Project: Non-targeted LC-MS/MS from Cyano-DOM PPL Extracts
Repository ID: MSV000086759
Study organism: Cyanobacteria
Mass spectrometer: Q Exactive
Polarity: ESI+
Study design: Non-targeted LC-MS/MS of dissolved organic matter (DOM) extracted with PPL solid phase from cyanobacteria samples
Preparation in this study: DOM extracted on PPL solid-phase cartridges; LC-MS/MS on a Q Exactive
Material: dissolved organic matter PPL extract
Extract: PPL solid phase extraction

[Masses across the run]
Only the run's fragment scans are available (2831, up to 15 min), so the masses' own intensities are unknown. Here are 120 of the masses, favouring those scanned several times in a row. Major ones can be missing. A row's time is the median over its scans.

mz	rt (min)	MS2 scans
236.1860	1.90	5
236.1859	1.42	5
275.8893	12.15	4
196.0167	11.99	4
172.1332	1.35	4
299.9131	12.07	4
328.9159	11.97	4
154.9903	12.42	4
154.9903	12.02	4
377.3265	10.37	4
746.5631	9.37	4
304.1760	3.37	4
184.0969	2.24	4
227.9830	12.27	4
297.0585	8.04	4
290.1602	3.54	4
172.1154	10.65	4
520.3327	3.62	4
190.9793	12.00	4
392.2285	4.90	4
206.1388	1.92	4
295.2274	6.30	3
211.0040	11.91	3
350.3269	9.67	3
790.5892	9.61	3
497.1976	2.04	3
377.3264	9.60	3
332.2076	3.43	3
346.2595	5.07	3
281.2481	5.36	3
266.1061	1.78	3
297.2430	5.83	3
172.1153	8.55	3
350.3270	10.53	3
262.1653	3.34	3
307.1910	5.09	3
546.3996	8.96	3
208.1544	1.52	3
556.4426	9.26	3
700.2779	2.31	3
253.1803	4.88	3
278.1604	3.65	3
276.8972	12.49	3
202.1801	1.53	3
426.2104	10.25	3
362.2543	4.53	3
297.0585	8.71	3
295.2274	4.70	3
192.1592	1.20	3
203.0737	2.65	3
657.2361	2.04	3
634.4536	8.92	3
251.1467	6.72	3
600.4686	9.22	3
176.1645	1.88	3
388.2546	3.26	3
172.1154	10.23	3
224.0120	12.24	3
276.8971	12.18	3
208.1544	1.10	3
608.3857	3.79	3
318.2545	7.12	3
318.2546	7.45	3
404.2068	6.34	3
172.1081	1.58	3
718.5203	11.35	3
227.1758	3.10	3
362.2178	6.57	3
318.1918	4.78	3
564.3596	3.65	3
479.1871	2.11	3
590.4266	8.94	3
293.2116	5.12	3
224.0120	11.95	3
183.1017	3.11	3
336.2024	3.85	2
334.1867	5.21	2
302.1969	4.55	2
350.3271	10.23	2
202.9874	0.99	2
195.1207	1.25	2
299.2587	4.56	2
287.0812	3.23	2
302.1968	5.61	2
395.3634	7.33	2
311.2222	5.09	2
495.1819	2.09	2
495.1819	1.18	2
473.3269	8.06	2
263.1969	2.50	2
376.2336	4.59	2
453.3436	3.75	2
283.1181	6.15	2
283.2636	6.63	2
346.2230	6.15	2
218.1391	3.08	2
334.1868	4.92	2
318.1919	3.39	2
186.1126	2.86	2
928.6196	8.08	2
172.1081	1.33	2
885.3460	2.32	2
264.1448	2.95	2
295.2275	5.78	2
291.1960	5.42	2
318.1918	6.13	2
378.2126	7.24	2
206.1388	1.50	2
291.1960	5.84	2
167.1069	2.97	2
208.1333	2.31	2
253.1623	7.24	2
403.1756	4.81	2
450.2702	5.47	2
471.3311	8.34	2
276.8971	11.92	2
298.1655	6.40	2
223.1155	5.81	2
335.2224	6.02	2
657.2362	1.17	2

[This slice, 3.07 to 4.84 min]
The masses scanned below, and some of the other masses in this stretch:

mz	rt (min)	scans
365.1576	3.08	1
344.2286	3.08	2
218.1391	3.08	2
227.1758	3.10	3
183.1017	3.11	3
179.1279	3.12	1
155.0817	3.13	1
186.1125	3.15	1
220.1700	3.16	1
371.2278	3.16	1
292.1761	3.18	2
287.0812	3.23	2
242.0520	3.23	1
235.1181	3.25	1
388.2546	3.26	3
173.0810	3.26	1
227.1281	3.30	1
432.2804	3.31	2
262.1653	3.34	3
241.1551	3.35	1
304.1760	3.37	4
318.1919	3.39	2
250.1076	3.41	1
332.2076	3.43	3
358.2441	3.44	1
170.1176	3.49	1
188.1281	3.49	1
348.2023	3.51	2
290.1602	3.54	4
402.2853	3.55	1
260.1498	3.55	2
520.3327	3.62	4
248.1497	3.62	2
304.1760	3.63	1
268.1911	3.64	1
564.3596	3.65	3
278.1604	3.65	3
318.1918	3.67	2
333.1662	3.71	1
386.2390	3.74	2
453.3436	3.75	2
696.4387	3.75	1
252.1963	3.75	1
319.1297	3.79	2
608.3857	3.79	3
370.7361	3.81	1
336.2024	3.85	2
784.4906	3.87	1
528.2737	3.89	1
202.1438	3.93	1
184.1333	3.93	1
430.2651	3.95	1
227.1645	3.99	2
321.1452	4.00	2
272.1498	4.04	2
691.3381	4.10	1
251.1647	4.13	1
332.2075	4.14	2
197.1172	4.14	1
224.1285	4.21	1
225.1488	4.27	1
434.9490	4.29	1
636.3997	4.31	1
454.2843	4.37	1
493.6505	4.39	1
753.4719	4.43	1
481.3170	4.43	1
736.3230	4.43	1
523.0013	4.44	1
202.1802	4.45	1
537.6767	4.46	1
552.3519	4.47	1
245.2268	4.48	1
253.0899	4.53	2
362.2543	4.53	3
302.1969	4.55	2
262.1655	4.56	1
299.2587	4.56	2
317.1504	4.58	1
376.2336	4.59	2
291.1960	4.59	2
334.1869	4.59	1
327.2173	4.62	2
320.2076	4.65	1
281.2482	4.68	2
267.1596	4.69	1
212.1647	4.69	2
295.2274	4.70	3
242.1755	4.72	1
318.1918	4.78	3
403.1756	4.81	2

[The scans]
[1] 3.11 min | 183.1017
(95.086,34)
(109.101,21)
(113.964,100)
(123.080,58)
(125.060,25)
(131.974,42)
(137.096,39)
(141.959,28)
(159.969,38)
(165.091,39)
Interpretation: C10H15O3+; most likely C10H14O3 as [M+H]+. No structure assigned. (p = 0.77).
Annotated peaks:
- m/z 95.086 C7H11+
- m/z 109.101 C8H13+
- m/z 123.080 C8H11O+
- m/z 125.060 C7H9O2+
- m/z 137.096 C9H13O+
- m/z 165.091 C10H13O2+

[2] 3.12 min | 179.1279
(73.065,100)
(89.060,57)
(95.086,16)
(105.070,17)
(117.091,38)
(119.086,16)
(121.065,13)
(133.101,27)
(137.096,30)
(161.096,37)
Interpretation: C8H19O4+; most likely C8H18O4 as [M+H]+. No structure assigned. (p = 0.98).
Annotated peaks:
- m/z 73.065 C4H9O+
- m/z 89.060 C4H9O2+
- m/z 95.086 C7H11+
- m/z 117.091 C6H13O2+
Ranked candidates for C8H18O4 [M+H]+:
- 29% 2-[2-(2-Ethoxyethoxy)ethoxy]ethanol, CCOCCOCCOCCO
- 71% not listed

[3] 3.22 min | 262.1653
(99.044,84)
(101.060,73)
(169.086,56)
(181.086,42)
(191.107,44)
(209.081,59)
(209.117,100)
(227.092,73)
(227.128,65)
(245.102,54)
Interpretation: Tentative composition C12H24NO5+. (p = 0.82).
Annotated peaks:
- m/z 99.044 C5H7O2+
- m/z 101.060 C5H9O2+
- m/z 169.086 C9H13O3+
- m/z 181.086 C10H13O3+
- m/z 191.107 C12H15O2+
- m/z 209.117 C12H17O3+
- m/z 227.128 C12H19O4+

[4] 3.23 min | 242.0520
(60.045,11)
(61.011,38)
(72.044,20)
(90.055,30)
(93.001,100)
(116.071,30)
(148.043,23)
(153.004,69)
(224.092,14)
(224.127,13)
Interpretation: Tentative composition C7H16NO4S2+. (p = 0.58).
Annotated peaks:
- m/z 60.045 C2H6NO+
- m/z 61.011 C2H5S+
- m/z 72.044 C3H6NO+
- m/z 90.055 C3H8NO2+
- m/z 93.001 C2H5O2S+
- m/z 116.071 C5H10NO2+
- m/z 148.043 C5H10NO2S+
- m/z 153.004 C4H9O2S2+

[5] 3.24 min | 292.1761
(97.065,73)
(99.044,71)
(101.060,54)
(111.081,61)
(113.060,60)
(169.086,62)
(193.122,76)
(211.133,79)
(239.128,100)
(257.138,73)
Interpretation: C13H26NO6+; most likely C13H22O6 as [M+NH4]+. No structure assigned. (p = 0.85).
Annotated peaks:
- m/z 97.065 C6H9O+
- m/z 99.044 C5H7O2+
- m/z 101.060 C5H9O2+
- m/z 111.081 C7H11O+
- m/z 113.060 C6H9O2+
- m/z 193.122 C12H17O2+
- m/z 211.133 C12H19O3+
- m/z 239.128 C13H19O4+
- m/z 257.138 C13H21O5+

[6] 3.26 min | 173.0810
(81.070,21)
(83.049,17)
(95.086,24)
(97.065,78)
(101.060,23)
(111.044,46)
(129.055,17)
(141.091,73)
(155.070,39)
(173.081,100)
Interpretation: The ion is C8H13O4+. (p = 1.00).
Annotated peaks:
- m/z 81.070 C6H9+
- m/z 83.049 C5H7O+
- m/z 95.086 C7H11+
- m/z 97.065 C6H9O+
- m/z 101.060 C5H9O2+
- m/z 111.044 C6H7O2+
- m/z 129.055 C6H9O3+
- m/z 155.070 C8H11O3+
- m/z 173.081 C8H13O4+ precursor

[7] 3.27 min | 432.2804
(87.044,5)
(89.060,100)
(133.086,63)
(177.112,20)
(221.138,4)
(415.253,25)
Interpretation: [M+NH4]+ of C18H38O10, probably Nonaethylene glycol, OCCOCCOCCOCCOCCOCCOCCOCCOCCO. (p = 0.88).
Annotated peaks:
- m/z 87.044 C4H7O2+
- m/z 89.060 C4H9O2+
- m/z 133.086 C6H13O3+
- m/z 177.112 C8H17O4+
- m/z 221.138 C10H21O5+
- m/z 415.253 C18H39O10+
Ranked candidates for C18H38O10 [M+NH4]+:
- 88% Nonaethylene glycol, OCCOCCOCCOCCOCCOCCOCCOCCOCCO
- 12% not listed

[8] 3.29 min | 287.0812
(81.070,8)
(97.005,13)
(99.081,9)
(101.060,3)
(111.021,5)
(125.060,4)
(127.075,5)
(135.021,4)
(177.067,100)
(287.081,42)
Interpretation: [M+H]+ of C9H20O6P2, probably CCC1(COP(C)(=O)OC)COP(C)(=O)OC1. (p = 0.75).
Annotated peaks:
- m/z 81.070 C6H9+
- m/z 97.005 CH6O3P+
- m/z 99.081 C6H11O+
- m/z 111.021 C2H8O3P+
- m/z 125.060 C7H9O2+
- m/z 127.075 C7H11O2+
- m/z 135.021 C4H8O3P+
- m/z 177.067 C7H14O3P+
- m/z 287.081 C9H21O6P2+ precursor
Ranked candidates for C9H20O6P2 [M+H]+:
- 75% CCC1(COP(C)(=O)OC)COP(C)(=O)OC1
- 25% not listed

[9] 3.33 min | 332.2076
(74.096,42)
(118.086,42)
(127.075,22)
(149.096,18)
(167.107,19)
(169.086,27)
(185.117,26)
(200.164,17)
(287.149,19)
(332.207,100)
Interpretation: The ion is C16H30NO6+. A better scan would help confirm this. (p = 0.95).
Annotated peaks:
- m/z 127.075 C7H11O2+
- m/z 149.096 C10H13O+
- m/z 167.107 C10H15O2+
- m/z 169.086 C9H13O3+
- m/z 185.117 C10H17O3+
- m/z 200.164 C11H22NO2+
- m/z 287.149 C14H23O6+
- m/z 332.207 C16H30NO6+ precursor

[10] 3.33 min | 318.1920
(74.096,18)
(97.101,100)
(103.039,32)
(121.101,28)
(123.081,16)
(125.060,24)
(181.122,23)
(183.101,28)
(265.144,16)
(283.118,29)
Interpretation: C15H28NO6+; most likely C15H24O6 as [M+NH4]+. No structure assigned. (p = 0.89).
Annotated peaks:
- m/z 97.101 C7H13+
- m/z 103.039 C4H7O3+
- m/z 121.101 C9H13+
- m/z 123.081 C8H11O+
- m/z 125.060 C7H9O2+
- m/z 181.122 C11H17O2+
- m/z 183.101 C10H15O3+
- m/z 265.144 C15H21O4+

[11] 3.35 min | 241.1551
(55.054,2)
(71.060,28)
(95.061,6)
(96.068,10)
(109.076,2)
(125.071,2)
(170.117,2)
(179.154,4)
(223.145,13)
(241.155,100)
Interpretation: The ion is C12H21N2O3+. (p = 0.92).
Annotated peaks:
- m/z 55.054 C4H7+
- m/z 71.060 C3H7N2+
- m/z 95.061 C5H7N2+
- m/z 109.076 C6H9N2+
- m/z 125.071 C6H9N2O+
- m/z 170.117 C9H16NO2+
- m/z 179.154 C11H19N2+
- m/z 223.145 C12H19N2O2+
- m/z 241.155 C12H21N2O3+ precursor

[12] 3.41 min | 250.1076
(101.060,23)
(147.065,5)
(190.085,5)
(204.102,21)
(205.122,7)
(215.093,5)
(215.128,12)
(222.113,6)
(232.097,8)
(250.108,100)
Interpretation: The ion is C13H16NO4+. (p = 0.99).
Annotated peaks:
- m/z 101.060 C5H9O2+
- m/z 147.065 C6H11O4+
- m/z 204.102 C12H14NO2+
- m/z 215.093 C13H13NO2+•
- m/z 222.113 C12H16NO3+
- m/z 232.097 C13H14NO3+
- m/z 250.108 C13H16NO4+ precursor

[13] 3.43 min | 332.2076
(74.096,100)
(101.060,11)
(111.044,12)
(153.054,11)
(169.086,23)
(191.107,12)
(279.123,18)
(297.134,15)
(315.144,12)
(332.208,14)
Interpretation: Tentative composition C16H30NO6+. A better scan would help confirm this. (p = 0.84).
Annotated peaks:
- m/z 101.060 C5H9O2+
- m/z 111.044 C6H7O2+
- m/z 153.054 C8H9O3+
- m/z 169.086 C9H13O3+
- m/z 332.208 C16H30NO6+ precursor

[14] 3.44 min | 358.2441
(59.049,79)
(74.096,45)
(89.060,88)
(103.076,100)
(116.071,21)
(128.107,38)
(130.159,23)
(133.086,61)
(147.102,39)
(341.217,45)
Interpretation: The ion is C15H36NO8+. (p = 1.00).
Annotated peaks:
- m/z 59.049 C3H7O+
- m/z 89.060 C4H9O2+
- m/z 103.076 C5H11O2+
- m/z 133.086 C6H13O3+
- m/z 147.102 C7H15O3+
- m/z 341.217 C15H33O8+

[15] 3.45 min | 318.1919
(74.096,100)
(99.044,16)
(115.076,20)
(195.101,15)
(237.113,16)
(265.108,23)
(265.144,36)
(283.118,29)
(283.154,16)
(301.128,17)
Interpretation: The ion is C15H28NO6+. A better scan would help confirm this. (p = 0.97).
Annotated peaks:
- m/z 99.044 C5H7O2+
- m/z 115.076 C6H11O2+
- m/z 237.113 C13H17O4+
- m/z 265.144 C15H21O4+
- m/z 283.154 C15H23O5+

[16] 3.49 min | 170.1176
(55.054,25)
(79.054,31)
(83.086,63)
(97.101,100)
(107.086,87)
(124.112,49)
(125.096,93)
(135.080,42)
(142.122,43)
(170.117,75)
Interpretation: The ion is C9H16NO2+. (p = 1.00).
Annotated peaks:
- m/z 55.054 C4H7+
- m/z 79.054 C6H7+
- m/z 83.086 C6H11+
- m/z 97.101 C7H13+
- m/z 107.086 C8H11+
- m/z 124.112 C8H14N+
- m/z 125.096 C8H13O+
- m/z 135.080 C9H11O+
- m/z 142.122 C8H16NO+
- m/z 170.117 C9H16NO2+ precursor

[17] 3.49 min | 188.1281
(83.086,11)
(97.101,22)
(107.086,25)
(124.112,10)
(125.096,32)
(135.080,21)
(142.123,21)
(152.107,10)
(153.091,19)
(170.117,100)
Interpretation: Tentatively 9-amino-9-oxononanoic acid, NC(=O)CCCCCCCC(=O)O (C9H17NO3, [M+H]+). (p = 0.53). Likely class: Fatty Acyls.
Annotated peaks:
- m/z 83.086 C6H11+
- m/z 97.101 C7H13+
- m/z 107.086 C8H11+
- m/z 124.112 C8H14N+
- m/z 125.096 C8H13O+
- m/z 135.080 C9H11O+
- m/z 142.123 C8H16NO+
- m/z 152.107 C9H14NO+
- m/z 153.091 C9H13O2+
- m/z 170.117 C9H16NO2+
Ranked candidates for C9H17NO3 [M+H]+:
- 53% 9-amino-9-oxononanoic acid, NC(=O)CCCCCCCC(=O)O
- 7% 8-amino-7-oxononanoic acid, CC(N)C(=O)CCCCCC(=O)O
- 5% 8-amino-2-methyl-8-oxooctanoic acid, CC(CCCCCC(N)=O)C(=O)O
- 35% not listed

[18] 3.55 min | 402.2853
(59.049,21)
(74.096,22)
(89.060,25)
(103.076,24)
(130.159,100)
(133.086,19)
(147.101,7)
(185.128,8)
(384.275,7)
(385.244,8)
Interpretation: Level 4: C21H39NO6 | [M+H]+.
Annotated peaks:
- m/z 59.049 C3H7O+
- m/z 74.096 C4H12N+
- m/z 103.076 C5H11O2+
- m/z 130.159 C8H20N+
- m/z 147.101 C7H15O3+
- m/z 384.275 C21H38NO5+

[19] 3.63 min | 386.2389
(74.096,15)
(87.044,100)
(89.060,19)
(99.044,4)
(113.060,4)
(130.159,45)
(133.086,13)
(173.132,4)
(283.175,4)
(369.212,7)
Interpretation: The ion is C16H36NO9+. (p = 1.00).
Annotated peaks:
- m/z 87.044 C4H7O2+
- m/z 89.060 C4H9O2+
- m/z 99.044 C5H7O2+
- m/z 133.086 C6H13O3+
- m/z 369.212 C16H33O9+

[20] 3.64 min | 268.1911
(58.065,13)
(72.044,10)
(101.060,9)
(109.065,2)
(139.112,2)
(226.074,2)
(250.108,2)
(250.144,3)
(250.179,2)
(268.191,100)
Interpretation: The ion is C15H26NO3+. (p = 1.00).
Annotated peaks:
- m/z 58.065 C3H8N+
- m/z 72.044 C3H6NO+
- m/z 101.060 C5H9O2+
- m/z 109.065 C7H9O+
- m/z 139.112 C9H15O+
- m/z 268.191 C15H26NO3+ precursor

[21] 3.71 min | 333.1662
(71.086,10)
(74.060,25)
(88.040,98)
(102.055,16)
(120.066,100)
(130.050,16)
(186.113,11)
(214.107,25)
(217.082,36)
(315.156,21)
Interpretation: C14H25N2O7+; most likely C14H24N2O7 as [M+H]+. No structure assigned. (p = 0.99). Likely class: Carboxylic acids and derivatives.
Annotated peaks:
- m/z 71.086 C5H11+
- m/z 74.060 C3H8NO+
- m/z 88.040 C3H6NO2+
- m/z 102.055 C4H8NO2+
- m/z 120.066 C4H10NO3+
- m/z 130.050 C5H8NO3+
- m/z 186.113 C9H16NO3+
- m/z 214.107 C10H16NO4+
- m/z 217.082 C8H13N2O5+
- m/z 315.156 C14H23N2O6+
Ranked candidates for C14H24N2O7 [M+H]+:
- 19% CCCCCC(=O)NC(CC(=O)O)C(=O)NC(C(=O)O)C(C)O (in silico)
- 81% not listed

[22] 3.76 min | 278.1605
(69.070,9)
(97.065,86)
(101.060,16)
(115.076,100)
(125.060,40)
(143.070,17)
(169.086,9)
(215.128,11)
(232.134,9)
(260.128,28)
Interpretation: C12H24NO6+; most likely C12H20O6 as [M+NH4]+. No structure assigned. (p = 0.90).
Annotated peaks:
- m/z 69.070 C5H9+
- m/z 97.065 C6H9O+
- m/z 101.060 C5H9O2+
- m/z 115.076 C6H11O2+
- m/z 125.060 C7H9O2+
- m/z 143.070 C7H11O3+
- m/z 169.086 C9H13O3+
- m/z 215.128 C11H19O4+

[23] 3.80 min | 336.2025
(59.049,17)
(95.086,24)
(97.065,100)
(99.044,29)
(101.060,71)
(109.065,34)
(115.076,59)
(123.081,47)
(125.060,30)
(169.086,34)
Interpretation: C15H30NO7+; most likely C15H26O7 as [M+NH4]+. No structure assigned. (p = 0.86).
Annotated peaks:
- m/z 59.049 C3H7O+
- m/z 95.086 C7H11+
- m/z 97.065 C6H9O+
- m/z 99.044 C5H7O2+
- m/z 101.060 C5H9O2+
- m/z 109.065 C7H9O+
- m/z 115.076 C6H11O2+
- m/z 123.081 C8H11O+
- m/z 125.060 C7H9O2+
- m/z 169.086 C9H13O3+

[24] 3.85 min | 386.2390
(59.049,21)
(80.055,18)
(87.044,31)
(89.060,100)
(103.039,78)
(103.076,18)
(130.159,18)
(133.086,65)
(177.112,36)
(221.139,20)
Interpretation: C16H36NO9+; most likely C16H32O9 as [M+NH4]+. No structure assigned. (p = 0.80).
Annotated peaks:
- m/z 59.049 C3H7O+
- m/z 87.044 C4H7O2+
- m/z 89.060 C4H9O2+
- m/z 103.039 C4H7O3+
- m/z 103.076 C5H11O2+
- m/z 133.086 C6H13O3+
- m/z 177.112 C8H17O4+
- m/z 221.139 C10H21O5+
Ranked candidates for C16H32O9 [M+NH4]+:
- 10% CCOC(=O)COCCOCCOCCOCCOCCOCCO
- 90% not listed

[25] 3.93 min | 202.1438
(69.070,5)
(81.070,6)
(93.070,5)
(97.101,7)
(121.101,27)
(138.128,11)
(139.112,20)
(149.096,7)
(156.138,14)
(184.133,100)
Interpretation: Tentatively 10-amino-10-oxodecanoic acid, NC(=O)CCCCCCCCC(=O)O (C10H19NO3, [M+H]+). (p = 0.62). Likely class: Fatty Acyls.
Annotated peaks:
- m/z 69.070 C5H9+
- m/z 81.070 C6H9+
- m/z 93.070 C7H9+
- m/z 97.101 C7H13+
- m/z 121.101 C9H13+
- m/z 138.128 C9H16N+
- m/z 139.112 C9H15O+
- m/z 149.096 C10H13O+
- m/z 156.138 C9H18NO+
- m/z 184.133 C10H18NO2+
Ranked candidates for C10H19NO3 [M+H]+:
- 62% 10-amino-10-oxodecanoic acid, NC(=O)CCCCCCCCC(=O)O
- 8% 8-amino-3,6-dimethyl-8-oxooctanoic acid, CC(CCC(C)CC(=O)O)CC(N)=O
- 30% not listed

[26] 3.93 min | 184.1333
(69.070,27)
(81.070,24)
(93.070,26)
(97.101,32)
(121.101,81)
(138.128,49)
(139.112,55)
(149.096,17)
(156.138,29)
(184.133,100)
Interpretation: Comes out with scan 25, and together they fit one molecule, C10H19NO3, as [M+H]+ there and [M+H-H2O]+ here. The ion is then C10H18NO2+.
Annotated peaks:
- m/z 69.070 C5H9+
- m/z 81.070 C6H9+
- m/z 93.070 C7H9+
- m/z 97.101 C7H13+
- m/z 121.101 C9H13+
- m/z 138.128 C9H16N+
- m/z 139.112 C9H15O+
- m/z 149.096 C10H13O+
- m/z 156.138 C9H18NO+
- m/z 184.133 C10H18NO2+ precursor

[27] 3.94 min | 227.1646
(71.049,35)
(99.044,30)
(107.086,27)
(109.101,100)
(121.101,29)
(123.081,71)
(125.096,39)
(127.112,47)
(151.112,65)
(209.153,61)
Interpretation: C13H23O3+; most likely C13H22O3 as [M+H]+. No structure assigned. (p = 0.87).
Annotated peaks:
- m/z 71.049 C4H7O+
- m/z 99.044 C5H7O2+
- m/z 107.086 C8H11+
- m/z 109.101 C8H13+
- m/z 121.101 C9H13+
- m/z 123.081 C8H11O+
- m/z 125.096 C8H13O+
- m/z 127.112 C8H15O+
- m/z 151.112 C10H15O+
- m/z 209.153 C13H21O2+
Ranked candidates for C13H22O3 [M+H]+:
- 19% 6,6-dimethyl-2,5,10-undecanetrione, CC(=O)CCCC(C)(C)C(=O)CCC(C)=O
- 81% not listed

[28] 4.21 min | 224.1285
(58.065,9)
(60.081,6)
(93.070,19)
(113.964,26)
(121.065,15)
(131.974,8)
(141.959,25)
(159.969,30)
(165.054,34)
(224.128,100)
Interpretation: The ion is C12H18NO3+.

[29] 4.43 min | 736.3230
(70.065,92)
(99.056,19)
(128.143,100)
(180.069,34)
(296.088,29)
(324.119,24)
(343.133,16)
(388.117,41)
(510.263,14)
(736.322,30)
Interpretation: C34H50N5O11S+; most likely C34H49N5O11S as [M+H]+. No structure assigned. (p = 0.96).
Annotated peaks:
- m/z 70.065 C4H8N+
- m/z 99.056 C4H7N2O+
- m/z 128.143 C8H18N+
- m/z 180.069 C6H14NO3S+
- m/z 296.088 C12H14N3O6+
- m/z 324.119 C14H18N3O6+
- m/z 736.322 C34H50N5O11S+ precursor
Ranked candidates for C34H49N5O11S [M+H]+:
- 14% CCCCCCCC(N)C(O)C(=O)NC(Cc1ccc(O)cc1)C(=O)N(C)C(CC[S+](C)[O-])C(=O)NC(Cc1ccc(O)c([N+](=O)[O-])c1)C(=O)O (in silico)
- 86% not listed

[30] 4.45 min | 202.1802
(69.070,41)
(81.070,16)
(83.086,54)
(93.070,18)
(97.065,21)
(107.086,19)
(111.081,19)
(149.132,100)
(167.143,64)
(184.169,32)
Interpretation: The ion is C11H24NO2+. (p = 1.00).
Annotated peaks:
- m/z 69.070 C5H9+
- m/z 81.070 C6H9+
- m/z 83.086 C6H11+
- m/z 93.070 C7H9+
- m/z 97.065 C6H9O+
- m/z 107.086 C8H11+
- m/z 111.081 C7H11O+
- m/z 149.132 C11H17+
- m/z 167.143 C11H19O+
- m/z 184.169 C11H22NO+

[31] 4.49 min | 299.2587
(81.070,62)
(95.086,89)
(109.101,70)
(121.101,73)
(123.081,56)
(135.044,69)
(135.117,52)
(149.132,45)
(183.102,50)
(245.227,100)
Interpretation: Tentative composition C18H35O3+. (p = 0.87).
Annotated peaks:
- m/z 81.070 C6H9+
- m/z 95.086 C7H11+
- m/z 109.101 C8H13+
- m/z 121.101 C9H13+
- m/z 123.081 C8H11O+
- m/z 135.117 C10H15+
- m/z 149.132 C11H17+
- m/z 245.227 C18H29+

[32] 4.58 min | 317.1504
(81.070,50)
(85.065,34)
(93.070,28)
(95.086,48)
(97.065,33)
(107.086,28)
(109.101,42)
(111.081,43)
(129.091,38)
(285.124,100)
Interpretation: C17H21N2O4+; most likely C17H20N2O4 as [M+H]+. No structure assigned. A better scan would help confirm this. (p = 0.73).
Annotated peaks:
- m/z 81.070 C6H9+
- m/z 85.065 C5H9O+
- m/z 93.070 C7H9+
- m/z 95.086 C7H11+
- m/z 97.065 C6H9O+
- m/z 107.086 C8H11+
- m/z 109.101 C8H13+
- m/z 111.081 C7H11O+
- m/z 129.091 C7H13O2+
- m/z 285.124 C16H17N2O3+

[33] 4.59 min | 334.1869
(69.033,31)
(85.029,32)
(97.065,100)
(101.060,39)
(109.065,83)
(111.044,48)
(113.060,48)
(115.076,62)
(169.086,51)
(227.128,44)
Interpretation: C15H28NO7+; most likely C15H24O7 as [M+NH4]+. No structure assigned. (p = 0.89).
Annotated peaks:
- m/z 69.033 C4H5O+
- m/z 85.029 C4H5O2+
- m/z 97.065 C6H9O+
- m/z 101.060 C5H9O2+
- m/z 109.065 C7H9O+
- m/z 111.044 C6H7O2+
- m/z 113.060 C6H9O2+
- m/z 115.076 C6H11O2+
- m/z 169.086 C9H13O3+
- m/z 227.128 C12H19O4+

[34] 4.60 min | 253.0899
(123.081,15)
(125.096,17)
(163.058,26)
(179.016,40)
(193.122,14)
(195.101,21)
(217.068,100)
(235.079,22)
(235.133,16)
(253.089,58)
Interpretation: C13H17O3S+; most likely C13H16O3S as [M+H]+. No structure assigned. (p = 0.79).
Annotated peaks:
- m/z 123.081 C8H11O+
- m/z 125.096 C8H13O+
- m/z 163.058 C10H11S+
- m/z 179.016 C9H7O2S+
- m/z 193.122 C12H17O2+
- m/z 195.101 C11H15O3+
- m/z 217.068 C13H13OS+
- m/z 235.079 C13H15O2S+
- m/z 253.089 C13H17O3S+ precursor

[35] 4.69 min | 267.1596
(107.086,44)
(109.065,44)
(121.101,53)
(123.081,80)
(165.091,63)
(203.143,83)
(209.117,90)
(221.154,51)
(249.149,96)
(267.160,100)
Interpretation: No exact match. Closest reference: artemisinin, CC1CCC2C(C)C(=O)OC3OC4(C)CCC1C32OO4 ([M+H-H2O]+ 265.1434), shifted by +2.0157 (+H2). Ion formula C15H23O4+. Treat the relationship as a lead only.
Annotated peaks:
- m/z 107.086 C8H11+
- m/z 109.065 C7H9O+
- m/z 121.101 C9H13+
- m/z 123.081 C8H11O+
- m/z 203.143 C14H19O+
- m/z 209.117 C12H17O3+
- m/z 221.154 C14H21O2+
- m/z 249.149 C15H21O3+
- m/z 267.160 C15H23O4+ precursor

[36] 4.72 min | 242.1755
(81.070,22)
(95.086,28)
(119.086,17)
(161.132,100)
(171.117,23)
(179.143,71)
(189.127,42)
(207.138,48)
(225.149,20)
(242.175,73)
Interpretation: The ion is C13H24NO3+. (p = 0.99).
Annotated peaks:
- m/z 81.070 C6H9+
- m/z 95.086 C7H11+
- m/z 119.086 C9H11+
- m/z 161.132 C12H17+
- m/z 171.117 C13H15+
- m/z 179.143 C12H19O+
- m/z 189.127 C13H17O+
- m/z 207.138 C13H19O2+
- m/z 225.149 C13H21O3+
- m/z 242.175 C13H24NO3+ precursor

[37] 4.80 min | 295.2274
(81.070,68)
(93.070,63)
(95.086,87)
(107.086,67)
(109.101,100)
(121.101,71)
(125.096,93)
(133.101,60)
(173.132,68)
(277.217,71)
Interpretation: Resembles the [M+H-H2O]+ spectrum of 5-hydroxyculmorin (CC1(C)C(O)CCC2(C)C3C(O)CC2(C)C(O)C31, m/z 237.1849); the precursor differs by +C3H6O. Ion formula C18H31O3+. The scaffold is a hypothesis.
Annotated peaks:
- m/z 81.070 C6H9+
- m/z 93.070 C7H9+
- m/z 95.086 C7H11+
- m/z 107.086 C8H11+
- m/z 109.101 C8H13+
- m/z 121.101 C9H13+
- m/z 125.096 C8H13O+
- m/z 133.101 C10H13+
- m/z 277.217 C18H29O2+

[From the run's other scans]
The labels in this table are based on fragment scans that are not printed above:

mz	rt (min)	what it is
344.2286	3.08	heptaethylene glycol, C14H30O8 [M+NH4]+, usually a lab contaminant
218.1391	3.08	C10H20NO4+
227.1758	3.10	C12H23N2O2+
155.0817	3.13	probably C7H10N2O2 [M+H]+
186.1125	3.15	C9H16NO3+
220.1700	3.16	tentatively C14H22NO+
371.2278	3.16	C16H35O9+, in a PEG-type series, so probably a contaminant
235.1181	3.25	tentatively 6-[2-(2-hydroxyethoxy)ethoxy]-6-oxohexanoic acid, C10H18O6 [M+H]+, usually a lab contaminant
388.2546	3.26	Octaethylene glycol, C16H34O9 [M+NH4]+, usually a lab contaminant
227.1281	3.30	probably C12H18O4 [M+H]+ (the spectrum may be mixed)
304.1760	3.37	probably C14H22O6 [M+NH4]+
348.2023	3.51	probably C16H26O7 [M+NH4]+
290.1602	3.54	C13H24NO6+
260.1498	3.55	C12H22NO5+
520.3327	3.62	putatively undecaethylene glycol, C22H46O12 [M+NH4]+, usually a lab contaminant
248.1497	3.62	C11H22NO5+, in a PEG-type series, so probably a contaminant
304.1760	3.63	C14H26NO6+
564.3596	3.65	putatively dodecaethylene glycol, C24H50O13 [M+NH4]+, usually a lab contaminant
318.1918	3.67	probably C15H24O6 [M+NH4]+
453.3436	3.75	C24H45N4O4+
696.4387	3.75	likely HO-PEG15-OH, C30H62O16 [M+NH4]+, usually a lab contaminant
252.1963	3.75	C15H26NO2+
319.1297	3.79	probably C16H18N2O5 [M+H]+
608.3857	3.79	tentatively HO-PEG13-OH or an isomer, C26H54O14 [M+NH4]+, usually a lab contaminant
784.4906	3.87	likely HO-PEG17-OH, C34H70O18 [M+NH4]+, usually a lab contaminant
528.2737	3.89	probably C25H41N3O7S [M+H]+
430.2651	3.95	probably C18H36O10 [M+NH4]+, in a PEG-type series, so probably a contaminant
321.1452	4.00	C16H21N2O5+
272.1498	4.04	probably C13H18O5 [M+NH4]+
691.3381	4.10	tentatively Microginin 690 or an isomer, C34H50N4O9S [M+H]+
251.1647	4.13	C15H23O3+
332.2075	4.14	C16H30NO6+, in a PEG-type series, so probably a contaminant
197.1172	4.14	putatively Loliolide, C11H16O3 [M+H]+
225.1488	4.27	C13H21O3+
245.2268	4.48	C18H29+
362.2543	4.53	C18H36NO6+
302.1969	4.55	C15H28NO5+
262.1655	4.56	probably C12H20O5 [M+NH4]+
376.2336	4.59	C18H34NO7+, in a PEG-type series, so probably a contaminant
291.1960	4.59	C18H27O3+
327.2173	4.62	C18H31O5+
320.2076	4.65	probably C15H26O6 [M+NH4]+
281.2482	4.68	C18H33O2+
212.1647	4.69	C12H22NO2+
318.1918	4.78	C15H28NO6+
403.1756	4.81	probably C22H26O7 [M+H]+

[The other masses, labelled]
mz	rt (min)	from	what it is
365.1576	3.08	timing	probably [M+K]+ of the molecule that gives 344.2286 (heptaethylene glycol), usually a lab contaminant
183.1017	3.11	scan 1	probably C10H14O3 [M+H]+
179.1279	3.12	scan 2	probably C8H18O4 [M+H]+
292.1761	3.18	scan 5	probably C13H22O6 [M+NH4]+, in a PEG-type series, so probably a contaminant
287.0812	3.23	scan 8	likely CCC1(COP(C)(=O)OC)COP(C)(=O)OC1, C9H20O6P2 [M+H]+, usually a lab contaminant
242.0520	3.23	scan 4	tentatively C7H16NO4S2+
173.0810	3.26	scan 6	C8H13O4+
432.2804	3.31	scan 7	likely Nonaethylene glycol, C18H38O10 [M+NH4]+, usually a lab contaminant
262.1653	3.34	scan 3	tentatively C12H24NO5+
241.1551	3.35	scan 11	C12H21N2O3+
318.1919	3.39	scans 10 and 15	probably C15H24O6 [M+NH4]+
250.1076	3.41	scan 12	C13H16NO4+
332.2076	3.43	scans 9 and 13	probably C16H30NO6+, in a PEG-type series, so probably a contaminant
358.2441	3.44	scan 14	C15H36NO8+
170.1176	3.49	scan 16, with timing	probably [M+H-H2O]+ of the molecule that gives 188.1281 (tentatively 9-amino-9-oxononanoic acid)
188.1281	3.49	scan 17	tentatively 9-amino-9-oxononanoic acid, C9H17NO3 [M+H]+
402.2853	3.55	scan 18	probably C21H39NO6 [M+H]+
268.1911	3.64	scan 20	C15H26NO3+
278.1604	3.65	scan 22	probably C12H20O6 [M+NH4]+
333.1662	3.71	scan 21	probably C14H24N2O7 [M+H]+
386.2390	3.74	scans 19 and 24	probably C16H32O9 [M+NH4]+, in a PEG-type series, so probably a contaminant
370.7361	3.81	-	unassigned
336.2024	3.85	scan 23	probably C15H26O7 [M+NH4]+, in a PEG-type series, so probably a contaminant
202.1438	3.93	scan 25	tentatively 10-amino-10-oxodecanoic acid, C10H19NO3 [M+H]+
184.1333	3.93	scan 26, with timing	probably [M+H-H2O]+ of the molecule that gives 202.1438 (tentatively 10-amino-10-oxodecanoic acid)
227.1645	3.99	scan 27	probably C13H22O3 [M+H]+
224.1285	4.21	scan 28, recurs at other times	probably C12H18NO3+ (perhaps background, or a peak's tail)
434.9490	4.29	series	likely an ethoxylated polymer, in a series 44.026 Da apart in neutral mass
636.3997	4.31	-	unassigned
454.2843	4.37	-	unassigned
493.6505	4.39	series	likely an ethoxylated polymer, in a series 44.026 Da apart in neutral mass
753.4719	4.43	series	likely an ethoxylated polymer, in a series 44.026 Da apart in neutral mass
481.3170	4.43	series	likely an ethoxylated polymer, in a series 44.026 Da apart in neutral mass
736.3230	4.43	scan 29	probably C34H49N5O11S [M+H]+
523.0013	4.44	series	likely an ethoxylated polymer, in a series 44.026 Da apart in neutral mass
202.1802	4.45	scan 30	C11H24NO2+
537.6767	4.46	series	likely an ethoxylated polymer, in a series 44.026 Da apart in neutral mass
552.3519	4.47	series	likely an ethoxylated polymer, in a series 44.026 Da apart in neutral mass
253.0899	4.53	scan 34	probably C13H16O3S [M+H]+
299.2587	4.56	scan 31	tentatively C18H35O3+
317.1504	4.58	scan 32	probably C17H20N2O4 [M+H]+
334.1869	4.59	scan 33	probably C15H24O7 [M+NH4]+
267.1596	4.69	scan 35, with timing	probably [M+H-2H2O]+ of the molecule that gives 320.2076 (C15H26O6)
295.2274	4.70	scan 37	C18H31O3+
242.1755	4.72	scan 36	C13H24NO3+

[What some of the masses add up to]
- At 3.08 min, 2 masses probably come from one molecule, heptaethylene glycol (C14H30O8), usually a lab contaminant: 344.2286 [M+NH4]+ and 365.1576 [M+K]+.
- At 3.49 min, 2 masses probably come from one molecule, tentatively 9-amino-9-oxononanoic acid (C9H17NO3): 188.1281 [M+H]+ and 170.1176 [M+H-H2O]+.
- At 3.93 min, 2 masses probably come from one molecule, tentatively 10-amino-10-oxodecanoic acid (C10H19NO3): 202.1438 [M+H]+ and 184.1333 [M+H-H2O]+.
- At 4.65 min, 2 masses probably come from one molecule, C15H26O6: 320.2076 [M+NH4]+ and 267.1596 [M+H-2H2O]+.